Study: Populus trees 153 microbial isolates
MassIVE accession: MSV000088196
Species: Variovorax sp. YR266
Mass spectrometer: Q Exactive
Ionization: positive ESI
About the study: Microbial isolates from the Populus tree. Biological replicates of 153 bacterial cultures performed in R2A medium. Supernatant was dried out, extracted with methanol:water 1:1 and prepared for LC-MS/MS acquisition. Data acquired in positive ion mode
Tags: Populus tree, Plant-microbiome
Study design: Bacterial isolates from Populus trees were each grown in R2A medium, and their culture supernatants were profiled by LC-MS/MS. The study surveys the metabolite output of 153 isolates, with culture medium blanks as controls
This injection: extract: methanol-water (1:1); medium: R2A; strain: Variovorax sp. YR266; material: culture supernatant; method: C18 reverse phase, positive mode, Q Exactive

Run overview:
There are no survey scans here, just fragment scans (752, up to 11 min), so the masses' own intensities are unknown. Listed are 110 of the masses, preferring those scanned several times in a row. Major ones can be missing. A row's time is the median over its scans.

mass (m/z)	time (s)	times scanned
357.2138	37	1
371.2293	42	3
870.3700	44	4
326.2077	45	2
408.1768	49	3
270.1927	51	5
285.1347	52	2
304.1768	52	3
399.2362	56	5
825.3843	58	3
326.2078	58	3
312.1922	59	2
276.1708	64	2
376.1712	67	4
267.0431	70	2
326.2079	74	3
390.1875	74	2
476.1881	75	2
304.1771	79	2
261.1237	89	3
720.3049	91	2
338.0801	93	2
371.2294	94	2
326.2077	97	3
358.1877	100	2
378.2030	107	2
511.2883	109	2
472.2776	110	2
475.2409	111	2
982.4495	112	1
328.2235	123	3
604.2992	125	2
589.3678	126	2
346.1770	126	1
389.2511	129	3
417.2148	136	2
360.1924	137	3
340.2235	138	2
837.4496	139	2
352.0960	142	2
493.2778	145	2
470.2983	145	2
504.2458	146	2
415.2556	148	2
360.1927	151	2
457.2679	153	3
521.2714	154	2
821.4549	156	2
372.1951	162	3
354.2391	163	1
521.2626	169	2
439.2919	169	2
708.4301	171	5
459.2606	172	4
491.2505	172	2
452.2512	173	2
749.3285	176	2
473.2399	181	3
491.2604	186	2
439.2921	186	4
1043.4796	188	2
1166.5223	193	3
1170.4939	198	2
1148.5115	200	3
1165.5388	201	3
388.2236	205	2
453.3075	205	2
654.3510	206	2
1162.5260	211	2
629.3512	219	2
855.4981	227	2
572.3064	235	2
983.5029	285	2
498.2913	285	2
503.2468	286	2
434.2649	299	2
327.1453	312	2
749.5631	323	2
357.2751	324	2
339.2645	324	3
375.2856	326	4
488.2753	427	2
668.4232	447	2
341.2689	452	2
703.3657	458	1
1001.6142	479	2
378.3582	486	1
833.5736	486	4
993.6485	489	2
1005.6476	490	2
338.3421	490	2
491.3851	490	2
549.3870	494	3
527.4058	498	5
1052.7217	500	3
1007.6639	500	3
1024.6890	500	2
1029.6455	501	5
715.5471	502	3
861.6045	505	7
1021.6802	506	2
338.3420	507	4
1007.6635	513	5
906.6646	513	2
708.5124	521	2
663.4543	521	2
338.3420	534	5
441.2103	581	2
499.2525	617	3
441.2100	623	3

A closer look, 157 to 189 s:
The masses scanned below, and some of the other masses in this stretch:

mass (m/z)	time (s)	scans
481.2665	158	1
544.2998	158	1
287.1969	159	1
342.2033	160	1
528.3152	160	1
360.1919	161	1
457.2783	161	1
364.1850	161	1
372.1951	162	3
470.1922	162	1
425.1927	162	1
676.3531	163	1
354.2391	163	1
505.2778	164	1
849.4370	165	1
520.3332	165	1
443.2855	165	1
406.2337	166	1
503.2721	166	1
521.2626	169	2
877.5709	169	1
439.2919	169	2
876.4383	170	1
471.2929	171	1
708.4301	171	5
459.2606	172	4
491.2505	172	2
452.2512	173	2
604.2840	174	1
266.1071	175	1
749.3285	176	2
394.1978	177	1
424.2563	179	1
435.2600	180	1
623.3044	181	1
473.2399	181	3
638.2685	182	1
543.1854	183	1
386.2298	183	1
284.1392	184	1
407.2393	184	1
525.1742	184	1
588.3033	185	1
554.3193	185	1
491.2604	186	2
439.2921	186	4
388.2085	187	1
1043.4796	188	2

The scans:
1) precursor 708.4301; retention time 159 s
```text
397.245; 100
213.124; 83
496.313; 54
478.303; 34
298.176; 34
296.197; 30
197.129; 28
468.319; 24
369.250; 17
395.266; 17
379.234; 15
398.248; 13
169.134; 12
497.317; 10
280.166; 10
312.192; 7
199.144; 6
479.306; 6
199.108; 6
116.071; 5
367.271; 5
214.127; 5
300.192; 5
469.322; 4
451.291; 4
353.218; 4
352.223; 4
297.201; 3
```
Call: [M+H]+ of C34H57N7O9; probably CC(C)C(NC(=O)C(NC(=O)C1CCCN1C(=O)C(N)C(C)O)C(C)C)C(=O)NC(C(=O)N1CCCC1C(=O)N1CCCC1C(=O)O)C(C)C or a near isomer. Class: Polypeptides.
Peak formulas, by exact mass: 116.071 C5H10NO2+; 169.134 C9H17N2O+; 197.129 C10H17N2O2+; 199.108 C9H15N2O3+; 199.144 C10H19N2O2+; 213.124 C10H17N2O3+; 280.166 C14H22N3O3+; 296.197 C15H26N3O3+; 298.176 C14H24N3O4+; 300.192 C14H26N3O4+; 312.192 C15H26N3O4+; 367.271 C19H35N4O3+; 496.313 C24H42N5O6+

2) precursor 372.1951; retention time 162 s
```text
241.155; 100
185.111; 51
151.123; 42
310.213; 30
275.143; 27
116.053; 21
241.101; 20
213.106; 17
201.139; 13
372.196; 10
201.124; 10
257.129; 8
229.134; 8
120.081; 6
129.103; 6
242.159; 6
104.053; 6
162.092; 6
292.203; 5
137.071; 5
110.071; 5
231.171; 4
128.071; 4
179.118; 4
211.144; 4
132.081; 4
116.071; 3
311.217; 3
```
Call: Ion formula probably C17H30N3O4S+. This scan alone may not settle the call.
Peak formulas, by exact mass: 104.053 C4H10NS+; 110.071 C5H8N3+; 116.053 C5H10NS+; 120.081 C8H10N+; 128.071 C6H10NO2+; 129.103 C6H13N2O+; 137.071 C7H9N2O+; 151.123 C9H15N2+; 162.092 C10H12NO+; 179.118 C10H15N2O+; 185.111 C9H17N2S+; 201.124 C9H17N2O3+; 201.139 C13H17N2+; 211.144 C11H19N2O2+; 213.106 C10H17N2OS+; 229.134 C14H17N2O+; 231.171 C11H23N2O3+; 241.101 C11H17N2O2S+; 241.155 C12H21N2O3+; 257.129 C15H17N2O2+; 275.143 C12H23N2O3S+; 292.203 C16H26N3O2+; 310.213 C16H28N3O3+; 372.196 precursor

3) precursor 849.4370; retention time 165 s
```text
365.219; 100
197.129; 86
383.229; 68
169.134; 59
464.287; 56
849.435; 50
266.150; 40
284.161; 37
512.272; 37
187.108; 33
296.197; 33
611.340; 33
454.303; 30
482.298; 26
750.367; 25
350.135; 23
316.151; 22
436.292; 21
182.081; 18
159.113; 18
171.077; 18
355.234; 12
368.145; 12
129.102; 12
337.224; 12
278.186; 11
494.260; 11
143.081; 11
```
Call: Small ions: 171.077 C7H11N2O3+, 169.134 C9H17N2O+, 159.113 C7H15N2O2+, 143.081 C6H11N2O2+, 129.102 C6H13N2O+. Formula: undetermined. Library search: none.

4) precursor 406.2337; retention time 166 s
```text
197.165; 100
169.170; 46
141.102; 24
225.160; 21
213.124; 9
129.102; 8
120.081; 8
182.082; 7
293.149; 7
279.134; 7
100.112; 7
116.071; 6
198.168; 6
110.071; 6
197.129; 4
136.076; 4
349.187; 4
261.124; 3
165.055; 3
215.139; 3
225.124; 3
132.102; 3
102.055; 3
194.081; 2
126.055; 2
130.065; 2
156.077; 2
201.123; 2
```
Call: Ion C21H32N3O5+, likely [M+H]+ of C21H31N3O5; structure open.
Peak formulas, by exact mass: 100.112 C6H14N+; 110.071 C5H8N3+; 116.071 C5H10NO2+; 120.081 C8H10N+; 129.102 C6H13N2O+; 136.076 C8H10NO+; 141.102 C7H13N2O+; 169.170 C10H21N2+; 182.082 C9H12NO3+; 197.129 C10H17N2O2+; 197.165 C11H21N2O+; 213.124 C10H17N2O3+; 225.160 C12H21N2O2+; 279.134 C14H19N2O4+; 293.149 C15H21N2O4+

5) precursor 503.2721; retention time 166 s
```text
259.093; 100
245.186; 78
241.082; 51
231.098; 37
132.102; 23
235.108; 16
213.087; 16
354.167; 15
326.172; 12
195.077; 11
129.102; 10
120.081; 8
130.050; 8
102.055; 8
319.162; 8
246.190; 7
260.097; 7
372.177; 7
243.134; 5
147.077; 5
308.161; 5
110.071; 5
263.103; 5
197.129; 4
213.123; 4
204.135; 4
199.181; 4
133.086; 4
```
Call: Ion C22H39N4O9+, likely [M+H]+ of C22H38N4O9; structure open.
Peak formulas, by exact mass: 102.055 C4H8NO2+; 110.071 C5H8N3+; 120.081 C8H10N+; 129.102 C6H13N2O+; 130.050 C5H8NO3+; 132.102 C6H14NO2+; 133.086 C6H13O3+; 147.077 C5H11N2O3+; 195.077 C9H11N2O3+; 197.129 C10H17N2O2+; 199.181 C11H23N2O+; 204.135 C8H18N3O3+; 213.087 C9H13N2O4+; 213.123 C10H17N2O3+; 231.098 C9H15N2O5+; 235.108 C12H15N2O3+; 241.082 C10H13N2O5+; 243.134 C11H19N2O4+; 245.186 C12H25N2O3+; 259.093 C10H15N2O6+; 263.103 C13H15N2O4+; 308.161 C15H22N3O4+; 319.162 C12H23N4O6+; 326.172 C15H24N3O5+; 354.167 C16H24N3O6+; 372.177 C16H26N3O7+

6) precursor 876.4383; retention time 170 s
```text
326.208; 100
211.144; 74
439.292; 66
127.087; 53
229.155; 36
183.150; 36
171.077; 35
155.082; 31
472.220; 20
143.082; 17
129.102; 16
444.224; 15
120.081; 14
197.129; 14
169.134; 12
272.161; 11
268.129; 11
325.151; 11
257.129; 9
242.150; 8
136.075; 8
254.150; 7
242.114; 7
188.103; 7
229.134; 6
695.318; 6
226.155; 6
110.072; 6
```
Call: Small ions: 171.077 C7H11N2O3+, 169.134 C9H17N2O+, 155.082 C7H11N2O2+, 143.082 C6H11N2O2+, 129.102 C6H13N2O+, 127.087 C6H11N2O+, 120.081 C8H10N+, 110.072 C5H8N3+. Formula: undetermined. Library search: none.

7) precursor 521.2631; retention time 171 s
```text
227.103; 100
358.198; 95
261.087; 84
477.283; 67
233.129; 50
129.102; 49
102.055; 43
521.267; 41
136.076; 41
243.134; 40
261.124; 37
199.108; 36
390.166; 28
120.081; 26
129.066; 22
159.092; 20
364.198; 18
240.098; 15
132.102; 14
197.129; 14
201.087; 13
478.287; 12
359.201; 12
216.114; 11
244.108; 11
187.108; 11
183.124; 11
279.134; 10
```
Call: Ion C25H37N4O8+, likely [M+H]+ of C25H36N4O8; structure open.
Peak formulas, by exact mass: 102.055 C4H8NO2+; 120.081 C8H10N+; 129.066 C5H9N2O2+; 129.102 C6H13N2O+; 132.102 C6H14NO2+; 136.076 C8H10NO+; 159.092 C10H11N2+; 183.124 C8H15N4O+; 187.108 C8H15N2O3+; 197.129 C10H17N2O2+; 199.108 C9H15N2O3+; 201.087 C8H13N2O4+; 216.114 C12H14N3O+; 227.103 C10H15N2O4+; 233.129 C13H17N2O2+; 240.098 C10H14N3O4+; 243.134 C11H19N2O4+; 244.108 C13H14N3O2+; 261.087 C13H13N2O4+; 261.124 C14H17N2O3+; 279.134 C14H19N2O4+; 358.198 C16H28N3O6+; 364.198 C16H30NO8+; 390.166 C19H24N3O6+

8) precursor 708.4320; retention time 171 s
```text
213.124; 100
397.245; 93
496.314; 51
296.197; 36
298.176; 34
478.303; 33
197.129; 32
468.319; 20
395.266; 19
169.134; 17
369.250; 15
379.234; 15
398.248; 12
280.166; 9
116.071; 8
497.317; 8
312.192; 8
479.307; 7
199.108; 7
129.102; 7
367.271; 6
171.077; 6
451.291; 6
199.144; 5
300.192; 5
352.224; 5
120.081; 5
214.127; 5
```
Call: [M+H]+ of C34H57N7O9; probably CC(C)C(NC(=O)C(NC(=O)C1CCCN1C(=O)C(N)C(C)O)C(C)C)C(=O)NC(C(=O)N1CCCC1C(=O)N1CCCC1C(=O)O)C(C)C or a near isomer. Class: Polypeptides.
Peak formulas, by exact mass: 116.071 C5H10NO2+; 120.081 C8H10N+; 129.102 C6H13N2O+; 169.134 C9H17N2O+; 171.077 C7H11N2O3+; 197.129 C10H17N2O2+; 199.108 C9H15N2O3+; 199.144 C10H19N2O2+; 213.124 C10H17N2O3+; 280.166 C14H22N3O3+; 296.197 C15H26N3O3+; 298.176 C14H24N3O4+; 300.192 C14H26N3O4+; 312.192 C15H26N3O4+; 395.266 C20H35N4O4+; 397.245 C19H33N4O5+; 496.314 C24H42N5O6+

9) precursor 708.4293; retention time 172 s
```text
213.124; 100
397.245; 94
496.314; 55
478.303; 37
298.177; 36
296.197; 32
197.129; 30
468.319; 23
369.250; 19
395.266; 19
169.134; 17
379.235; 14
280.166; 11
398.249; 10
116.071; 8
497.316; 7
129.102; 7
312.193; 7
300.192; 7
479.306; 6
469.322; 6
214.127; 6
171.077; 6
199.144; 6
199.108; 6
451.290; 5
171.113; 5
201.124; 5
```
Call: [M+H]+ of C34H57N7O9; probably CC(C)C(NC(=O)C(NC(=O)C1CCCN1C(=O)C(N)C(C)O)C(C)C)C(=O)NC(C(=O)N1CCCC1C(=O)N1CCCC1C(=O)O)C(C)C or a near isomer. Class: Polypeptides.
Peak formulas, by exact mass: 116.071 C5H10NO2+; 129.102 C6H13N2O+; 169.134 C9H17N2O+; 171.077 C7H11N2O3+; 171.113 C8H15N2O2+; 197.129 C10H17N2O2+; 199.108 C9H15N2O3+; 199.144 C10H19N2O2+; 201.124 C9H17N2O3+; 213.124 C10H17N2O3+; 280.166 C14H22N3O3+; 296.197 C15H26N3O3+; 379.235 C19H31N4O4+; 395.266 C20H35N4O4+; 397.245 C19H33N4O5+; 496.314 C24H42N5O6+

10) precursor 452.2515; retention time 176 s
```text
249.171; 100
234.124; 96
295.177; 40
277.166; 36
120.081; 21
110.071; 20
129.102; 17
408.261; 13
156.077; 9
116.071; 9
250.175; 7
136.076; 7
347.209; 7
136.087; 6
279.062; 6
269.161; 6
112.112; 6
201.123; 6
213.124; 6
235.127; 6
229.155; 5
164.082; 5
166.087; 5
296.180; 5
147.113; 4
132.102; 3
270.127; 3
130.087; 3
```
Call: Ion formula probably C21H34N5O6+.
Peak formulas, by exact mass: 110.071 C5H8N3+; 112.112 C7H14N+; 116.071 C5H10NO2+; 120.081 C8H10N+; 129.102 C6H13N2O+; 136.076 C8H10NO+; 136.087 C7H10N3+; 156.077 C6H10N3O2+; 164.082 C8H10N3O+; 166.087 C9H12NO2+; 201.123 C9H17N2O3+; 213.124 C10H17N2O3+; 229.155 C11H21N2O3+; 234.124 C12H16N3O2+; 249.171 C13H21N4O+; 269.161 C12H21N4O3+; 277.166 C14H21N4O2+; 279.062 C12H11N2O6+; 295.177 C14H23N4O3+; 347.209 C18H27N4O3+; 408.261 C20H34N5O4+

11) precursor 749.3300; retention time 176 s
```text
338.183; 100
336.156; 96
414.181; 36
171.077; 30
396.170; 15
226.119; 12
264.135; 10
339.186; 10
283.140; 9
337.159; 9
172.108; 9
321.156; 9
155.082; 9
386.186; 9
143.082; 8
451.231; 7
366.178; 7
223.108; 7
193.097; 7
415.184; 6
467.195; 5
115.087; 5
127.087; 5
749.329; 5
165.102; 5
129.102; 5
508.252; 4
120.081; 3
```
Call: Small ions: 172.108 C7H14N3O2+, 171.077 C7H11N2O3+, 155.082 C7H11N2O2+, 143.082 C6H11N2O2+, 127.087 C6H11N2O+, 115.087 C5H11N2O+. Candidate ion formulas, none certain: C41H45N6O8+, score 0.10. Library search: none.

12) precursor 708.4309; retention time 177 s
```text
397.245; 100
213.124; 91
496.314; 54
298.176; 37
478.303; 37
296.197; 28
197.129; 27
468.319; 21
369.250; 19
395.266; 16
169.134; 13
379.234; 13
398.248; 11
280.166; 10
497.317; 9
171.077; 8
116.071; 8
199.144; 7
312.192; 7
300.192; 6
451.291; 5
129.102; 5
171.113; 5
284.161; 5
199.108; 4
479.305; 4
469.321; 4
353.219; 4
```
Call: [M+H]+ of C34H57N7O9; probably CC(C)C(NC(=O)C(NC(=O)C1CCCN1C(=O)C(N)C(C)O)C(C)C)C(=O)NC(C(=O)N1CCCC1C(=O)N1CCCC1C(=O)O)C(C)C or a near isomer. Class: Polypeptides.
Peak formulas, by exact mass: 116.071 C5H10NO2+; 129.102 C6H13N2O+; 169.134 C9H17N2O+; 171.077 C7H11N2O3+; 171.113 C8H15N2O2+; 197.129 C10H17N2O2+; 199.108 C9H15N2O3+; 199.144 C10H19N2O2+; 213.124 C10H17N2O3+; 280.166 C14H22N3O3+; 284.161 C13H22N3O4+; 296.197 C15H26N3O3+; 298.176 C14H24N3O4+; 312.192 C15H26N3O4+; 395.266 C20H35N4O4+; 496.314 C24H42N5O6+

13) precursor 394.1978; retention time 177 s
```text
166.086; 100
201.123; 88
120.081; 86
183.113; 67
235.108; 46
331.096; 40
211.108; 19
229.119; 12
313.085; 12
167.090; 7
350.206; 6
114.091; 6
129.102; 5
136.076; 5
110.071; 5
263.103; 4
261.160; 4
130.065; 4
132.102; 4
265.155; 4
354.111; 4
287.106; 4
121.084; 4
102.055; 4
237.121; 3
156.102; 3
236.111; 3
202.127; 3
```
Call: Ion C19H28N3O6+, likely [M+H]+ of C19H27N3O6; structure open. Class: Polypeptides.
Peak formulas, by exact mass: 110.071 C5H8N3+; 114.091 C6H12NO+; 120.081 C8H10N+; 129.102 C6H13N2O+; 130.065 C9H8N+; 132.102 C6H14NO2+; 136.076 C8H10NO+; 166.086 C9H12NO2+; 183.113 C9H15N2O2+; 201.123 C9H17N2O3+; 211.108 C10H15N2O3+; 229.119 C10H17N2O4+; 235.108 C12H15N2O3+; 261.160 C15H21N2O2+; 263.103 C13H15N2O4+; 265.155 C14H21N2O3+

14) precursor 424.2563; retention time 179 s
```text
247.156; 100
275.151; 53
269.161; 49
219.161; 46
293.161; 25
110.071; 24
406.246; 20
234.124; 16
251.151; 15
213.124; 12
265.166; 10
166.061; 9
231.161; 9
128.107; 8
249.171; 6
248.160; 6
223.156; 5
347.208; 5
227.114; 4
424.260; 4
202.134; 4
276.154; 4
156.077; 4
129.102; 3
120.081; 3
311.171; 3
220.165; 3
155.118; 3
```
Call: Ion C20H34N5O5+, likely [M+H]+ of C20H33N5O5; structure open. Class: Polypeptides.
Peak formulas, by exact mass: 110.071 C5H8N3+; 128.107 C7H14NO+; 166.061 C7H8N3O2+; 213.124 C10H17N2O3+; 219.161 C12H19N4+; 223.156 C11H19N4O+; 227.114 C9H15N4O3+; 231.161 C13H19N4+; 234.124 C12H16N3O2+; 247.156 C13H19N4O+; 249.171 C13H21N4O+; 251.151 C12H19N4O2+; 265.166 C13H21N4O2+; 269.161 C12H21N4O3+; 275.151 C14H19N4O2+; 293.161 C14H21N4O3+; 347.208 C18H27N4O3+; 406.246 C20H32N5O4+; 424.260 precursor

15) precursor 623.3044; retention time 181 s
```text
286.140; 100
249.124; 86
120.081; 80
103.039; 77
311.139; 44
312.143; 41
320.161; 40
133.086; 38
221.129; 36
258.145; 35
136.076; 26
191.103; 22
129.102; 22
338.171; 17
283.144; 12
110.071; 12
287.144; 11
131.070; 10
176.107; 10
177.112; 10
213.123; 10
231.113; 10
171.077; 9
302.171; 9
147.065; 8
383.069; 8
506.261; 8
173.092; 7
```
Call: Ion C28H43N6O10+, likely [M+H]+ of C28H42N6O10; structure open. This scan alone may not settle the call.
Peak formulas, by exact mass: 103.039 C4H7O3+; 110.071 C5H8N3+; 120.081 C8H10N+; 129.102 C6H13N2O+; 131.070 C6H11O3+; 133.086 C6H13O3+; 136.076 C8H10NO+; 147.065 C6H11O4+; 171.077 C7H11N2O3+; 173.092 C7H13N2O3+; 176.107 C11H14NO+; 177.112 C8H17O4+; 191.103 C7H15N2O4+; 213.123 C10H17N2O3+; 221.129 C12H17N2O2+; 231.113 C13H15N2O2+; 249.124 C13H17N2O3+; 258.145 C11H20N3O4+; 283.144 C17H19N2O2+; 286.140 C12H20N3O5+; 302.171 C13H24N3O5+; 311.139 C18H19N2O3+; 312.143 C13H20N4O5+•; 320.161 C16H22N3O4+; 338.171 C16H24N3O5+; 506.261 C24H36N5O7+

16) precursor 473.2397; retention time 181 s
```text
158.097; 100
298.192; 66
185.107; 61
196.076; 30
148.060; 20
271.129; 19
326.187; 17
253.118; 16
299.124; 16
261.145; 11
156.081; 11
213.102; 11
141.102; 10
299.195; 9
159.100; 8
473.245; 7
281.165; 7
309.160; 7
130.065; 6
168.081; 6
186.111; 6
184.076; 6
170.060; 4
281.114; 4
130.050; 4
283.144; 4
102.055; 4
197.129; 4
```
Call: Ion C24H33N4O6+, likely [M+H]+ of C24H32N4O6; structure open.
Peak formulas, by exact mass: 130.050 C5H8NO3+; 130.065 C9H8N+; 141.102 C7H13N2O+; 148.060 C5H10NO4+; 156.081 C11H10N+; 158.097 C11H12N+; 168.081 C12H10N+; 170.060 C11H8NO+; 184.076 C12H10NO+; 185.107 C12H13N2+; 196.076 C13H10NO+; 213.102 C13H13N2O+; 253.118 C12H17N2O4+; 261.145 C11H21N2O5+; 271.129 C12H19N2O5+; 281.114 C13H17N2O5+; 281.165 C18H21N2O+; 298.192 C18H24N3O+; 299.124 C13H19N2O6+; 309.160 C19H21N2O2+; 326.187 C19H24N3O2+; 473.245 precursor

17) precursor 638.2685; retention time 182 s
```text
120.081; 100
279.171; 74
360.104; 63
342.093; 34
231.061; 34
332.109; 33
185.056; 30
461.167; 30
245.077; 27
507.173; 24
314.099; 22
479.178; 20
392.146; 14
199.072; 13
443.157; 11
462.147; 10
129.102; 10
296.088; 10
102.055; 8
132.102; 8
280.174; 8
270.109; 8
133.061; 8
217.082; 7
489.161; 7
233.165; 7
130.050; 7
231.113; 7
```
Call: Small ions: 132.102 C6H14NO2+, 130.050 C5H8NO3+, 129.102 C6H13N2O+, 120.081 C8H10N+, 102.055 C4H8NO2+. Possible markers: 120.081 (phenylalanine immonium). Formula: undetermined. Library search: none.

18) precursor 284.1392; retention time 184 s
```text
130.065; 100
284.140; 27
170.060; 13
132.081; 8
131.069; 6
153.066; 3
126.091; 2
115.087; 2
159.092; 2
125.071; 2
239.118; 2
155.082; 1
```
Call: [M+H]+ of cyclo(L-Trp-L-Pro) (C16H17N3O2); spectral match. O=C1NC(Cc2c[nH]c3ccccc23)C(=O)N2CCCC12. Compound class: Organic acids and derivatives > Carboxylic acids and derivatives.
Peak formulas, by exact mass: 115.087 C5H11N2O+; 125.071 C6H9N2O+; 130.065 C9H8N+ indolylmethyl (quinolinium); 132.081 C9H10N+ (piece *Cc1c[nH]c2ccccc12); 153.066 C7H9N2O2+ (piece *C1NC(=O)C2CCCN2C1=O); 155.082 C7H11N2O2+ (piece *C1NC(=O)C2CCCN2C1=O); 159.092 C10H11N2+ tryptophan immonium; 170.060 C11H8NO+; 239.118 C15H15N2O+; 284.140 precursor

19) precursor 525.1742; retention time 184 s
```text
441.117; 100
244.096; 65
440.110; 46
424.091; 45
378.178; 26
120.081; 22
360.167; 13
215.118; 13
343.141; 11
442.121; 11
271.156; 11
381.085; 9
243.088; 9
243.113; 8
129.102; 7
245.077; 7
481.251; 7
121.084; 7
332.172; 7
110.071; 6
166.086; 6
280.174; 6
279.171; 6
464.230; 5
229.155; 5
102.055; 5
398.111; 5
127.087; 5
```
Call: Small ions: 129.102 C6H13N2O+, 120.081 C8H10N+, 110.071 C5H8N3+, 102.055 C4H8NO2+. Possible markers: 120.081 (phenylalanine immonium). Formula: undetermined. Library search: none.

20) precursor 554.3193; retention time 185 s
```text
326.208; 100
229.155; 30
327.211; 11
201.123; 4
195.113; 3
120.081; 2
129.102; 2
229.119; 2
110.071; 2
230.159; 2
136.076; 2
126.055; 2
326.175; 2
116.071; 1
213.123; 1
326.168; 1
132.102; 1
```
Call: Ion C26H44N5O8+, likely [M+H]+ of C26H43N5O8; structure open. Class: Polypeptides.
Structure candidates for C26H43N5O8 [M+H]+, most likely first: CCC(C)C(NC(=O)C1CCCN1C(=O)C1CCCN1C(=O)C(NC(=O)C(N)CC(=O)O)C(C)CC)C(=O)O (in silico): 0.08; CCC(C)C(NC(=O)C(N)CC(=O)O)C(=O)N1CCCC1C(=O)N1CCCC1C(=O)NC(CC(C)C)C(=O)O (in silico): 0.03; none of these: 0.89
Peak formulas, by exact mass: 201.123 C9H17N2O3+; 229.155 C11H21N2O3+; 326.208 C16H28N3O4+

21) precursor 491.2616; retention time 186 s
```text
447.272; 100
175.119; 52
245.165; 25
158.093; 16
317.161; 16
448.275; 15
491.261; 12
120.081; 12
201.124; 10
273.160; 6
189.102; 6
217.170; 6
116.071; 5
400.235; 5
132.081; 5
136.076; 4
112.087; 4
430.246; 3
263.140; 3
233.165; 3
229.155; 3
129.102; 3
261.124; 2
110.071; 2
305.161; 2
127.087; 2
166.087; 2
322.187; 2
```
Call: Ion C23H35N6O6+, likely [M+H]+ of C23H34N6O6; structure open.
Peak formulas, by exact mass: 112.087 C5H10N3+; 116.071 C5H10NO2+; 120.081 C8H10N+; 132.081 C9H10N+; 136.076 C8H10NO+; 158.093 C6H12N3O2+; 175.119 C6H15N4O2+; 189.102 C11H13N2O+; 201.124 C9H17N2O3+; 217.170 C14H21N2+; 245.165 C15H21N2O+; 273.160 C16H21N2O2+; 317.161 C16H21N4O3+; 400.235 C21H30N5O3+; 447.272 C22H35N6O4+; 491.261 precursor

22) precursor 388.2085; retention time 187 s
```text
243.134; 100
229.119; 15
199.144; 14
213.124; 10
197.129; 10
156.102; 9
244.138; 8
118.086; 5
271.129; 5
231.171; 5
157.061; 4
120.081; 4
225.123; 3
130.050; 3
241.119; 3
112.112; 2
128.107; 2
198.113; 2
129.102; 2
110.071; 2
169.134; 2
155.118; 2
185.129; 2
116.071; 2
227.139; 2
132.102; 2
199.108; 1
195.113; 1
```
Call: Ion C17H30N3O7+, likely [M+H]+ of C17H29N3O7; structure open.
Peak formulas, by exact mass: 118.086 C5H12NO2+; 156.102 C8H14NO2+; 197.129 C10H17N2O2+; 199.144 C10H19N2O2+; 213.124 C10H17N2O3+; 229.119 C10H17N2O4+; 231.171 C11H23N2O3+; 243.134 C11H19N2O4+; 271.129 C12H19N2O5+

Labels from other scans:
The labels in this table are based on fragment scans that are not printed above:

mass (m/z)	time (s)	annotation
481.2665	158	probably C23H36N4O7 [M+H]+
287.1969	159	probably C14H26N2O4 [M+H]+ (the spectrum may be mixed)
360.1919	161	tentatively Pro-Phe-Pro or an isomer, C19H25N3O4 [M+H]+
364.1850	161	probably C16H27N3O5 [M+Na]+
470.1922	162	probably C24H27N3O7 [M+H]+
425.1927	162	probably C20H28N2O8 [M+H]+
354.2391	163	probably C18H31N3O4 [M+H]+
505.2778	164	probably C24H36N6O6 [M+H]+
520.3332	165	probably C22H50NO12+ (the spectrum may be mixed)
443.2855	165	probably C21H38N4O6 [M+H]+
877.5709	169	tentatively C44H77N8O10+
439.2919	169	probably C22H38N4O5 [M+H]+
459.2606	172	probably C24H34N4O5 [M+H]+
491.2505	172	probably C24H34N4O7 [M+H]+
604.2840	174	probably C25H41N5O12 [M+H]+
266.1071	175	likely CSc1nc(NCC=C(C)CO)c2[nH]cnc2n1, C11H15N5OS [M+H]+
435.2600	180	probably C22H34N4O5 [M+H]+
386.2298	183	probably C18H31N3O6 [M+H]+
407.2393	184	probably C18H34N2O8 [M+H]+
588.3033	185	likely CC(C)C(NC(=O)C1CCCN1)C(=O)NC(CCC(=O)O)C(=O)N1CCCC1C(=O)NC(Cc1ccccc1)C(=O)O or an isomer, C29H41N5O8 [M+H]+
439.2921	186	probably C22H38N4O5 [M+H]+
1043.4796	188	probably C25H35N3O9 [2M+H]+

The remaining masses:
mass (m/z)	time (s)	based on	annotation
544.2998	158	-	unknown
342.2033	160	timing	probably [M+H]+ of the molecule that gives 364.1850 (C16H27N3O5)
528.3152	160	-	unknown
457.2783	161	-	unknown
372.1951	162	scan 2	tentatively C17H30N3O4S+
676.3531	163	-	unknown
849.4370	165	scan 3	unknown
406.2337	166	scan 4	probably C21H31N3O5 [M+H]+
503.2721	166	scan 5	probably C22H38N4O9 [M+H]+
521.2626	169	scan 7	probably C25H36N4O8 [M+H]+
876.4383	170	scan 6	unknown
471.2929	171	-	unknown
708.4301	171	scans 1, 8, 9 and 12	likely CC(C)C(NC(=O)C(NC(=O)C1CCCN1C(=O)C(N)C(C)O)C(C)C)C(=O)NC(C(=O)N1CCCC1C(=O)N1CCCC1C(=O)O)C(C)C or an isomer, C34H57N7O9 [M+H]+
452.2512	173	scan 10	tentatively C21H34N5O6+
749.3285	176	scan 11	unknown
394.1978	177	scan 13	probably C19H27N3O6 [M+H]+
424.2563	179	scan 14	probably C20H33N5O5 [M+H]+
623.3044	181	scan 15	probably C28H42N6O10 [M+H]+
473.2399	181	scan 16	probably C24H32N4O6 [M+H]+
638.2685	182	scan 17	unknown
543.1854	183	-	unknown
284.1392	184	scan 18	putatively cyclo(L-Trp-L-Pro), C16H17N3O2 [M+H]+
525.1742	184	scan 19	unknown
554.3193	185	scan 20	probably C26H43N5O8 [M+H]+
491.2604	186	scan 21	probably C23H34N6O6 [M+H]+
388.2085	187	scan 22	probably C17H29N3O7 [M+H]+

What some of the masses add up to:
- At 161 s, 2 masses probably come from one molecule, C16H27N3O5: 364.1850 [M+Na]+ and 342.2033 [M+H]+.